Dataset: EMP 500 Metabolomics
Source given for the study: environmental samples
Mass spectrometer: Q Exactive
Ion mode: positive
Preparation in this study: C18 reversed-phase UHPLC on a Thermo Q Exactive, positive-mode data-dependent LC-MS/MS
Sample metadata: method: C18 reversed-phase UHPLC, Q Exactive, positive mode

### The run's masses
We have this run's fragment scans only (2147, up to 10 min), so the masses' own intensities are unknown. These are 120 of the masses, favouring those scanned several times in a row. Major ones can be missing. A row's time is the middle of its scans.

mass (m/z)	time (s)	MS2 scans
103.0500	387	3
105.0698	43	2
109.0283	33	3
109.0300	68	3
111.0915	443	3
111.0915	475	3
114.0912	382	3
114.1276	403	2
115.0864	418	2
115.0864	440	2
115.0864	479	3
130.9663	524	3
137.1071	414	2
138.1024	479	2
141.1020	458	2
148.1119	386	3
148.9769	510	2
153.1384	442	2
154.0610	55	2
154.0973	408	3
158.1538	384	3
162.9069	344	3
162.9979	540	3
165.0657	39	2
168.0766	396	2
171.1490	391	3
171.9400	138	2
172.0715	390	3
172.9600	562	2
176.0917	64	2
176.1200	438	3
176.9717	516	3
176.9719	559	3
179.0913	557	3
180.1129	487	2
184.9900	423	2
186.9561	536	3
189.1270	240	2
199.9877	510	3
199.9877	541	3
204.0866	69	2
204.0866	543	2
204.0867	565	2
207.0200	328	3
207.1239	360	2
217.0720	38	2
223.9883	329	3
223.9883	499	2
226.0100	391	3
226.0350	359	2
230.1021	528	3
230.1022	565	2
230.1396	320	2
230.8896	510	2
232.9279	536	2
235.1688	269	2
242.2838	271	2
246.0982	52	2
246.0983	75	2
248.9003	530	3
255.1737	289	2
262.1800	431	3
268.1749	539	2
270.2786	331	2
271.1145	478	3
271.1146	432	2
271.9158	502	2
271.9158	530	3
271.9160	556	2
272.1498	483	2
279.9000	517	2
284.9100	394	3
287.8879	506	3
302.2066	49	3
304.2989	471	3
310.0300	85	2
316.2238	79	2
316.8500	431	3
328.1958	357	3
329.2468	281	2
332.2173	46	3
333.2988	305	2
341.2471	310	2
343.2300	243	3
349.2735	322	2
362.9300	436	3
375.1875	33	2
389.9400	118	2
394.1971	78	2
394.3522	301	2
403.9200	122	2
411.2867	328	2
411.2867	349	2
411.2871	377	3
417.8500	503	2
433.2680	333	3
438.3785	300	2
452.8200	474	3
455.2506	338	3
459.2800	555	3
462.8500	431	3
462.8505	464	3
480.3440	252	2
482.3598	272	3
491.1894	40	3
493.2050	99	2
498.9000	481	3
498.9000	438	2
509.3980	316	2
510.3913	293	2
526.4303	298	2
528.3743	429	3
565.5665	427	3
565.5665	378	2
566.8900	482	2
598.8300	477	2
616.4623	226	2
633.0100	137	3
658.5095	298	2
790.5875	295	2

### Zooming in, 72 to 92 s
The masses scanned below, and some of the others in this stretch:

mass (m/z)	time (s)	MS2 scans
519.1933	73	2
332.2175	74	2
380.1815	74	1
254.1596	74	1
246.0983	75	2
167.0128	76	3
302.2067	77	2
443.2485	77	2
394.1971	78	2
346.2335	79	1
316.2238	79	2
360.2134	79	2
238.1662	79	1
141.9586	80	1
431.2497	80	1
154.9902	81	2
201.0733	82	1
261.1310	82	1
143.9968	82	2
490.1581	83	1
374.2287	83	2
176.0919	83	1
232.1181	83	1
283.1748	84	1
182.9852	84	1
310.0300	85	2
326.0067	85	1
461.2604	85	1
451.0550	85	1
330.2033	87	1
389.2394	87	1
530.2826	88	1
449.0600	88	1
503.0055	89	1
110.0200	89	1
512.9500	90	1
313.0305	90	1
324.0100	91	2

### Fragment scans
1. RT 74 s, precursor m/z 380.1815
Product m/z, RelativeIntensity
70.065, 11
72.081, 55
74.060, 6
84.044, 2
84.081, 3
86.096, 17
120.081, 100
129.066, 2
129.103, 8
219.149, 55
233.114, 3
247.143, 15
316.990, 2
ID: [M+H]+ of C18H25N3O6; a weak lead is Val-Phe-Asp, CC(C)C(N)C(=O)NC(Cc1ccccc1)C(=O)NC(CC(=O)O)C(=O)O or something close to it. Estimated probability 0.63. Class: Polypeptides.
Annotated peaks: 70.065 = C4H8N+ | 72.081 = C4H10N+ | 74.060 = C3H8NO+ | 86.096 = C5H12N+ | 120.081 = C8H10N+ | 129.103 = C6H13N2O+ | 219.149 = C13H19N2O+ | 247.143 = C14H19N2O2+

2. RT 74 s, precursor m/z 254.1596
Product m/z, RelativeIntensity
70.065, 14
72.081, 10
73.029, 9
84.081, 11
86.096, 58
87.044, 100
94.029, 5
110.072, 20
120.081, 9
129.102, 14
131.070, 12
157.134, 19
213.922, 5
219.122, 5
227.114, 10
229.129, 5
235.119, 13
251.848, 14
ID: Composition C10H24NO6+; not identified further. A better scan would help confirm this. Estimated probability 0.97.
Annotated peaks: 73.029 = C3H5O2+ | 87.044 = C4H7O2+ | 131.070 = C6H11O3+ | 219.122 = C10H19O5+ loss of H2O + NH3

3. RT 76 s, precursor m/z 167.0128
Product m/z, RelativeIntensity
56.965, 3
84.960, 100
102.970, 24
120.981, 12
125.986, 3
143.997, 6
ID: Likely inorganic or metal-containing ion. Estimated probability 0.80.

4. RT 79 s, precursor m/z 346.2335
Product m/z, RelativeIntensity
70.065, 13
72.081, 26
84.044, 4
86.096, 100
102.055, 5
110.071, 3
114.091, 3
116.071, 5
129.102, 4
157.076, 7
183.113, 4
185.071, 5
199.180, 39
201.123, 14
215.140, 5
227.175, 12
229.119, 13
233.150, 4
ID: [M+H]+ of C16H31N3O5; a weak lead is Leu-Thr-Ile, CCC(C)C(NC(=O)C(NC(=O)C(N)CC(C)C)C(C)O)C(=O)O or something close to it. Estimated probability 0.51. Class: Polypeptides.
Annotated peaks: 70.065 = C4H8N+ | 72.081 = C4H10N+ | 84.044 = C4H6NO+ | 86.096 = C5H12N+ | 102.055 = C4H8NO2+ | 116.071 = C5H10NO2+ | 157.076 = C10H9N2+ | 185.071 = C11H9N2O+ | 199.180 = C11H23N2O+ | 201.123 = C9H17N2O3+ | 215.140 = C10H19N2O3+ | 227.175 = C12H23N2O2+ | 229.119 = C10H17N2O4+

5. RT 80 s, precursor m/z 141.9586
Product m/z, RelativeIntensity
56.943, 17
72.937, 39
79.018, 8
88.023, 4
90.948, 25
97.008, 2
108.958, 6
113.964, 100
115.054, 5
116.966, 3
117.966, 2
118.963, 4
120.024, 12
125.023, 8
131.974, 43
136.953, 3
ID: Likely inorganic or metal-containing ion. Estimated probability 0.80.

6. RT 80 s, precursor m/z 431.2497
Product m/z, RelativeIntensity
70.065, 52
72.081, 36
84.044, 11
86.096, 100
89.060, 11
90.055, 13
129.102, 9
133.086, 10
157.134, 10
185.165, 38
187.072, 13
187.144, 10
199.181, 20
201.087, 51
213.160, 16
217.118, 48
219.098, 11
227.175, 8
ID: Likely formula C19H34N4O7 ([M+H]+, ion C19H35N4O7+). Estimated probability 0.83.
Annotated peaks: 70.065 = C4H8N+ | 72.081 = C4H10N+ | 84.044 = C4H6NO+ | 86.096 = C5H12N+ | 89.060 = C4H9O2+ | 90.055 = C3H8NO2+ | 129.102 = C6H13N2O+ | 133.086 = C6H13O3+ | 157.134 = C8H17N2O+ | 185.165 = C10H21N2O+ | 187.072 = C7H11N2O4+ | 187.144 = C9H19N2O2+ | 199.181 = C11H23N2O+ | 201.087 = C8H13N2O4+ | 213.160 = C11H21N2O2+ | 217.118 = C9H17N2O4+ | 219.098 = C8H15N2O5+ | 227.175 = C12H23N2O2+

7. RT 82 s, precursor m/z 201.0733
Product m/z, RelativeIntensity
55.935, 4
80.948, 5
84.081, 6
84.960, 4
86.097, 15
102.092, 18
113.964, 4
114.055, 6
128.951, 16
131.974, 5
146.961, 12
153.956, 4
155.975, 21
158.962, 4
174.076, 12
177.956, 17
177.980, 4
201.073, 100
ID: Likely inorganic or metal-containing ion. Estimated probability 0.80.

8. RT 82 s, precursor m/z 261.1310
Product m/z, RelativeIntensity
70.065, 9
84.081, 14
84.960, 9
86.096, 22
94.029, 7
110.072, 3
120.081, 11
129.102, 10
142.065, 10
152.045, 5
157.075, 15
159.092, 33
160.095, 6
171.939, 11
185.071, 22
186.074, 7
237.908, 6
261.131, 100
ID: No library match. Formula: undetermined. Small ions: 152.045 C6H6N3O2+, 129.102 C6H13N2O+, 120.081 C8H10N+, 94.029 C5H4NO+, 86.096 C5H12N+, 84.081 C5H10N+, 70.065 C4H8N+.

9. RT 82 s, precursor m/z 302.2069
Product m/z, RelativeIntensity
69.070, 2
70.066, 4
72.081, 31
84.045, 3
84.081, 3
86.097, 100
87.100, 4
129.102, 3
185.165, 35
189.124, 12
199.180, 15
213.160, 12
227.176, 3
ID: [M+H]+ of C14H27N3O4; a weak lead is Ile-Val-Ala, CCC(C)C(N)C(=O)NC(C(=O)NC(C)C(=O)O)C(C)C or something close to it. Estimated probability 0.51. Class: Polypeptides.
Annotated peaks: 70.066 = C4H8N+ | 72.081 = C4H10N+ | 86.097 = C5H12N+ | 185.165 = C10H21N2O+ | 189.124 = C8H17N2O3+ | 199.180 = C11H23N2O+ | 213.160 = C11H21N2O2+ loss of C3H7NO2
Structure candidates for C14H27N3O4 [M+H]+, most likely first: Ile-Val-Ala, CCC(C)C(N)C(=O)NC(C(=O)NC(C)C(=O)O)C(C)C 24% | Val-Ile-Ala, CCC(C)C(NC(=O)C(N)C(C)C)C(=O)NC(C)C(=O)O 4% | Leu-Val-Ala, CC(C)CC(N)C(=O)NC(C(=O)NC(C)C(=O)O)C(C)C 3% | not listed 69%

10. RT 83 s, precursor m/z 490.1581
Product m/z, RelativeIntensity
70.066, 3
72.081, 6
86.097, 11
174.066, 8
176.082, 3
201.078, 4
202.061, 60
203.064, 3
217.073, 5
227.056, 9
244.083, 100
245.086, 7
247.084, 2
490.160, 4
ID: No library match. Formula candidates: C24H25N3NaO7+ 0.15. Small ions: 86.097 C5H12N+, 72.081 C4H10N+.

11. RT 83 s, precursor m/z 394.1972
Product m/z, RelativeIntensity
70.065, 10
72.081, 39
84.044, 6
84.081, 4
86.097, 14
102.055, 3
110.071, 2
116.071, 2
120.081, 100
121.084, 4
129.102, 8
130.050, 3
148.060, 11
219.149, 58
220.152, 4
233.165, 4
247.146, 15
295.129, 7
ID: Likely formula C19H27N3O6 ([M+H]+, ion C19H28N3O6+). A better scan would help confirm this. Estimated probability 0.77.
Annotated peaks: 70.065 = C4H8N+ | 72.081 = C4H10N+ | 84.044 = C4H6NO+ | 84.081 = C5H10N+ | 86.097 = C5H12N+ | 120.081 = C8H10N+ | 129.102 = C6H13N2O+ | 148.060 = C5H10NO4+ | 219.149 = C13H19N2O+ | 295.129 = C14H19N2O5+ loss of C5H9NO
Structure candidates for C19H27N3O6 [M+H]+, most likely first: Phe-Val-Glu, CC(C)C(NC(=O)C(N)Cc1ccccc1)C(=O)NC(CCC(=O)O)C(=O)O 17% | Val-Phe-Glu, CC(C)C(N)C(=O)NC(Cc1ccccc1)C(=O)NC(CCC(=O)O)C(=O)O 4% | not listed 79%

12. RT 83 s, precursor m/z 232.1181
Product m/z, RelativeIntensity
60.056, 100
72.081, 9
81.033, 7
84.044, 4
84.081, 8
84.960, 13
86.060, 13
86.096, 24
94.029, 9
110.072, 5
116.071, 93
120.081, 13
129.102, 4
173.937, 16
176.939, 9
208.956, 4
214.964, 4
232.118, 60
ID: Best ion formula, uncertain: C10H18NO5+. A better scan would help confirm this. Estimated probability 0.71.
Annotated peaks: 72.081 = C4H10N+ | 81.033 = C5H5O+ | 84.044 = C4H6NO+ | 84.081 = C5H10N+ | 86.060 = C4H8NO+ | 86.096 = C5H12N+ | 94.029 = C5H4NO+ | 116.071 = C5H10NO2+ | 120.081 = C8H10N+ | 232.118 = precursor

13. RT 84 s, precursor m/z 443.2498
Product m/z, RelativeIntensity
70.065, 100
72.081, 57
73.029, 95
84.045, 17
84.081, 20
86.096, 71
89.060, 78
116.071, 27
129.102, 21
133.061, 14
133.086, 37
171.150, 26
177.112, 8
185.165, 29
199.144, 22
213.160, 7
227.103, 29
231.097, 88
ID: Likely formula C20H34N4O7 ([M+H]+, ion C20H35N4O7+). A better scan would help confirm this. Estimated probability 0.91.
Annotated peaks: 70.065 = C4H8N+ | 72.081 = C4H10N+ | 73.029 = C3H5O2+ | 84.045 = C4H6NO+ | 84.081 = C5H10N+ | 86.096 = C5H12N+ | 89.060 = C4H9O2+ | 116.071 = C5H10NO2+ | 129.102 = C6H13N2O+ | 133.061 = C4H9N2O3+ | 133.086 = C6H13O3+ | 171.150 = C9H19N2O+ | 177.112 = C8H17O4+ | 185.165 = C10H21N2O+ | 199.144 = C10H19N2O2+ | 213.160 = C11H21N2O2+ | 227.103 = C10H15N2O4+ | 231.097 = C9H15N2O5+

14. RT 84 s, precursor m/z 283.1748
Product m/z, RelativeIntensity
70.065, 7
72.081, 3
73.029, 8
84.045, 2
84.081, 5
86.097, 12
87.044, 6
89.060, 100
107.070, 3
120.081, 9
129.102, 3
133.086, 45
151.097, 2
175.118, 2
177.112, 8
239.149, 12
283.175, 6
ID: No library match. Formula: undetermined. Small ions: 133.086 C6H13O3+, 120.081 C8H10N+, 89.060 C4H9O2+, 86.097 C5H12N+, 73.029 C3H5O2+, 70.065 C4H8N+.

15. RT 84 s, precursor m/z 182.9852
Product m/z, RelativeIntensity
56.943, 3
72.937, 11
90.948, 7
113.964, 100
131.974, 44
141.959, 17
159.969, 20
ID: Likely inorganic or metal-containing ion. Estimated probability 0.80.

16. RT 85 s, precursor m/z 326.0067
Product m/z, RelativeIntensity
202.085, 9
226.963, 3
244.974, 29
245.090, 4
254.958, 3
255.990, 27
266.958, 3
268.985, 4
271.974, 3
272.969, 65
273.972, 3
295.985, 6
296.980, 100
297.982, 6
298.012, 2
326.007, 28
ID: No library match. Formula candidates: C11H8N3O7S+ 0.86. Top candidate: [M+H]+ of C11H7N3O7S. Assuming C11H8N3O7S+: assigned ions: 255.990 C9H6NO6S+, 244.974 C8H5O7S+.

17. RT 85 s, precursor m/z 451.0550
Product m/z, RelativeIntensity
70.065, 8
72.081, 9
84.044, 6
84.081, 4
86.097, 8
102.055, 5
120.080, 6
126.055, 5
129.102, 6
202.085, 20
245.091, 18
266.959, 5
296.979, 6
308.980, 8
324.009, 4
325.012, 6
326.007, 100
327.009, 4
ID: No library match. Formula: undetermined. Small ions: 129.102 C6H13N2O+, 120.080 C8H10N+, 86.097 C5H12N+, 84.044 C4H6NO+, 72.081 C4H10N+, 70.065 C4H8N+.

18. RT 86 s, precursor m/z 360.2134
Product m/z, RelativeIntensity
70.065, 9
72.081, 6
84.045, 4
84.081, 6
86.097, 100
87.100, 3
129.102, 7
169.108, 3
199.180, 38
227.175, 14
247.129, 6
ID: Likely formula C16H29N3O6 ([M+H]+, ion C16H30N3O6+). Estimated probability 0.99.
Annotated peaks: 70.065 = C4H8N+ | 72.081 = C4H10N+ | 84.045 = C4H6NO+ | 84.081 = C5H10N+ | 86.097 = C5H12N+ | 129.102 = C6H13N2O+ | 199.180 = C11H23N2O+ | 227.175 = C12H23N2O2+ | 247.129 = C10H19N2O5+
Structure candidates for C16H29N3O6 [M+H]+, most likely first: Ile-Ile-Asp, CCC(C)C(N)C(=O)NC(C(=O)NC(CC(=O)O)C(=O)O)C(C)CC 11% | Ile-Leu-Asp, CCC(C)C(N)C(=O)NC(CC(C)C)C(=O)NC(CC(=O)O)C(=O)O 9% | Leu-Ile-Asp, CCC(C)C(NC(=O)C(N)CC(C)C)C(=O)NC(CC(=O)O)C(=O)O 8% | Leu-Leu-Asp, CC(C)CC(N)C(=O)NC(CC(C)C)C(=O)NC(CC(=O)O)C(=O)O 6% | not listed 66%

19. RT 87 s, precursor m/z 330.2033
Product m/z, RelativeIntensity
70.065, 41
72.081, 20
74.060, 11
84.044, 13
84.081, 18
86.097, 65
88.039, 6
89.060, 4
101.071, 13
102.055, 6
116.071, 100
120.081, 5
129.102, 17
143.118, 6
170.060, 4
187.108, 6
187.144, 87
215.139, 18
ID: Likely formula C15H27N3O5 ([M+H]+, ion C15H28N3O5+). Estimated probability 0.97. Class: Carboxylic acids and derivatives.
Annotated peaks: 70.065 = C4H8N+ | 72.081 = C4H10N+ | 74.060 = C3H8NO+ | 84.044 = C4H6NO+ | 84.081 = C5H10N+ | 86.097 = C5H12N+ | 88.039 = C3H6NO2+ | 89.060 = C4H9O2+ | 101.071 = C4H9N2O+ | 102.055 = C4H8NO2+ | 116.071 = C5H10NO2+ | 120.081 = C8H10N+ | 129.102 = C6H13N2O+ | 143.118 = C7H15N2O+ | 170.060 = C11H8NO+ | 187.108 = C8H15N2O3+ | 187.144 = C9H19N2O2+ | 215.139 = C10H19N2O3+
Structure candidates for C15H27N3O5 [M+H]+, most likely first: Thr-Ile-Pro, CCC(C)C(NC(=O)C(N)C(C)O)C(=O)N1CCCC1C(=O)O 17% | Thr-Leu-Pro, CC(C)CC(NC(=O)C(N)C(C)O)C(=O)N1CCCC1C(=O)O 9% | not listed 74%

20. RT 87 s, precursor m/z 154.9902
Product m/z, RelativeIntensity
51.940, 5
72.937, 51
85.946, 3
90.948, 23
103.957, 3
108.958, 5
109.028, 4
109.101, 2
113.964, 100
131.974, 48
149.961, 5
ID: Likely inorganic or metal-containing ion. Estimated probability 0.80.

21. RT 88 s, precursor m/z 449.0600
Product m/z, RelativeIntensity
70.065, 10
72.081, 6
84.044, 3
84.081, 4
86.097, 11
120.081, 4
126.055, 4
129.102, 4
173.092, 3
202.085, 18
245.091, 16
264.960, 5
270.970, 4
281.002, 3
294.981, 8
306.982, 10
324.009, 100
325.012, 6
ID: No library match. Formula: undetermined. Small ions: 86.097 C5H12N+, 72.081 C4H10N+, 70.065 C4H8N+.

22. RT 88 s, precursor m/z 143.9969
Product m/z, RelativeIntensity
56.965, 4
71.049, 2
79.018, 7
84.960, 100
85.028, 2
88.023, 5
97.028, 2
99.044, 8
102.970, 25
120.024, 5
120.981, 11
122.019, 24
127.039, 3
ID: Likely inorganic or metal-containing ion. Estimated probability 0.80.

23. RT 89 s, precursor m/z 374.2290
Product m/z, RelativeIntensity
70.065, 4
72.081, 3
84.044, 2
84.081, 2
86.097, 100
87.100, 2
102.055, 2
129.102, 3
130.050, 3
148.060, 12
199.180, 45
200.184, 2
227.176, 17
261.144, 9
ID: [M+H]+ of C17H31N3O6; a weak lead is Ile-Ile-Glu, CCC(C)C(N)C(=O)NC(C(=O)NC(CCC(=O)O)C(=O)O)C(C)CC or something close to it. Estimated probability 0.51.
Annotated peaks: 86.097 = C5H12N+ | 148.060 = C5H10NO4+ | 199.180 = C11H23N2O+ | 227.176 = C12H23N2O2+ | 261.144 = C11H21N2O5+
Structure candidates for C17H31N3O6 [M+H]+, most likely first: Ile-Ile-Glu, CCC(C)C(N)C(=O)NC(C(=O)NC(CCC(=O)O)C(=O)O)C(C)CC 17% | Leu-Leu-Glu, CC(C)CC(N)C(=O)NC(CC(C)C)C(=O)NC(CCC(=O)O)C(=O)O 10% | Ile-Leu-Glu, CCC(C)C(N)C(=O)NC(CC(C)C)C(=O)NC(CCC(=O)O)C(=O)O 7% | Leu-Ile-Glu, CCC(C)C(NC(=O)C(N)CC(C)C)C(=O)NC(CCC(=O)O)C(=O)O 5% | not listed 61%

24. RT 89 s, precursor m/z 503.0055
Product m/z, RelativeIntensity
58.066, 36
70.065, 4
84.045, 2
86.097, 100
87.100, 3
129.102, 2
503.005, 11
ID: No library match. Formula candidates: C17H15N2O12S2+ 0.85. Assuming C17H15N2O12S2+: assigned ions: 70.065 C4H8N+, 58.066 C3H8N+.

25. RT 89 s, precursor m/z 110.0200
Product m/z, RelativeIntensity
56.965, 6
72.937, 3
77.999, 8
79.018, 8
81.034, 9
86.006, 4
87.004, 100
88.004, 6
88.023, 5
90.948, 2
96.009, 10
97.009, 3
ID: Likely inorganic or metal-containing ion. A better scan would help confirm this. Estimated probability 0.89.

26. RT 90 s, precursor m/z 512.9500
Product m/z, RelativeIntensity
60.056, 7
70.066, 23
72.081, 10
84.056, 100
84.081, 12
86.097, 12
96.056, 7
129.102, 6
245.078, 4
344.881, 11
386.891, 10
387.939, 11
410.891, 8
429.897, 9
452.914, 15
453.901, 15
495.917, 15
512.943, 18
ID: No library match. Formula: undetermined. Small ions: 129.102 C6H13N2O+, 96.056 C4H6N3+, 86.097 C5H12N+, 84.081 C5H10N+, 84.056 C3H6N3+, 72.081 C4H10N+, 70.066 C4H8N+.

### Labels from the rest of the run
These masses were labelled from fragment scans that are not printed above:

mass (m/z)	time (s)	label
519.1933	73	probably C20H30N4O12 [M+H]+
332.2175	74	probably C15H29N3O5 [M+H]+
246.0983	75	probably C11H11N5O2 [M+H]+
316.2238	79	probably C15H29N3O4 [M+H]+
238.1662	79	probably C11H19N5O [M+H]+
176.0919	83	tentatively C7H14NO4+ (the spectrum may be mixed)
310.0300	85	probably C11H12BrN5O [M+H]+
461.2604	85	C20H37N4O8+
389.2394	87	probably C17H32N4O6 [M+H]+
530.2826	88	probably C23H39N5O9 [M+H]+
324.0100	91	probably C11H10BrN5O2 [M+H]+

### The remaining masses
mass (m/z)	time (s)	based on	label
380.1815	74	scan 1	tentatively Val-Phe-Asp or an isomer, C18H25N3O6 [M+H]+
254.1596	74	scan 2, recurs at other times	probably C10H24NO6+ (perhaps background, or a peak's tail)
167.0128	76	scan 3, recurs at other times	probably an inorganic or metal-containing ion (perhaps background, or a peak's tail)
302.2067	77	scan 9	tentatively Ile-Val-Ala or an isomer, C14H27N3O4 [M+H]+
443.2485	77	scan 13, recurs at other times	probably C20H34N4O7 [M+H]+ (perhaps background, or a peak's tail)
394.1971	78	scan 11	probably C19H27N3O6 [M+H]+
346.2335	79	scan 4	tentatively Leu-Thr-Ile or an isomer, C16H31N3O5 [M+H]+
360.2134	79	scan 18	probably C16H29N3O6 [M+H]+
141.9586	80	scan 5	probably an inorganic or metal-containing ion
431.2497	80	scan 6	probably C19H34N4O7 [M+H]+
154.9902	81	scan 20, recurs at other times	probably an inorganic or metal-containing ion (perhaps background, or a peak's tail)
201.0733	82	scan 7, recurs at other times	probably an inorganic or metal-containing ion (perhaps background, or a peak's tail)
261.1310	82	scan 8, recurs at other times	no label (perhaps background, or a peak's tail)
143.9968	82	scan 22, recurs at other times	probably an inorganic or metal-containing ion (perhaps background, or a peak's tail)
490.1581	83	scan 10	no label
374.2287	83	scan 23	tentatively Ile-Ile-Glu or an isomer, C17H31N3O6 [M+H]+
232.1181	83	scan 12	tentatively C10H18NO5+
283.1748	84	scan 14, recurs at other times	no label (perhaps background, or a peak's tail)
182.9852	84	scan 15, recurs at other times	probably an inorganic or metal-containing ion (perhaps background, or a peak's tail)
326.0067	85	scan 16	no label
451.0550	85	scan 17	no label
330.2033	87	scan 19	probably C15H27N3O5 [M+H]+
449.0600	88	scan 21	no label
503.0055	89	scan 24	no label
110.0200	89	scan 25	probably an inorganic or metal-containing ion
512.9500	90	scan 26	no label
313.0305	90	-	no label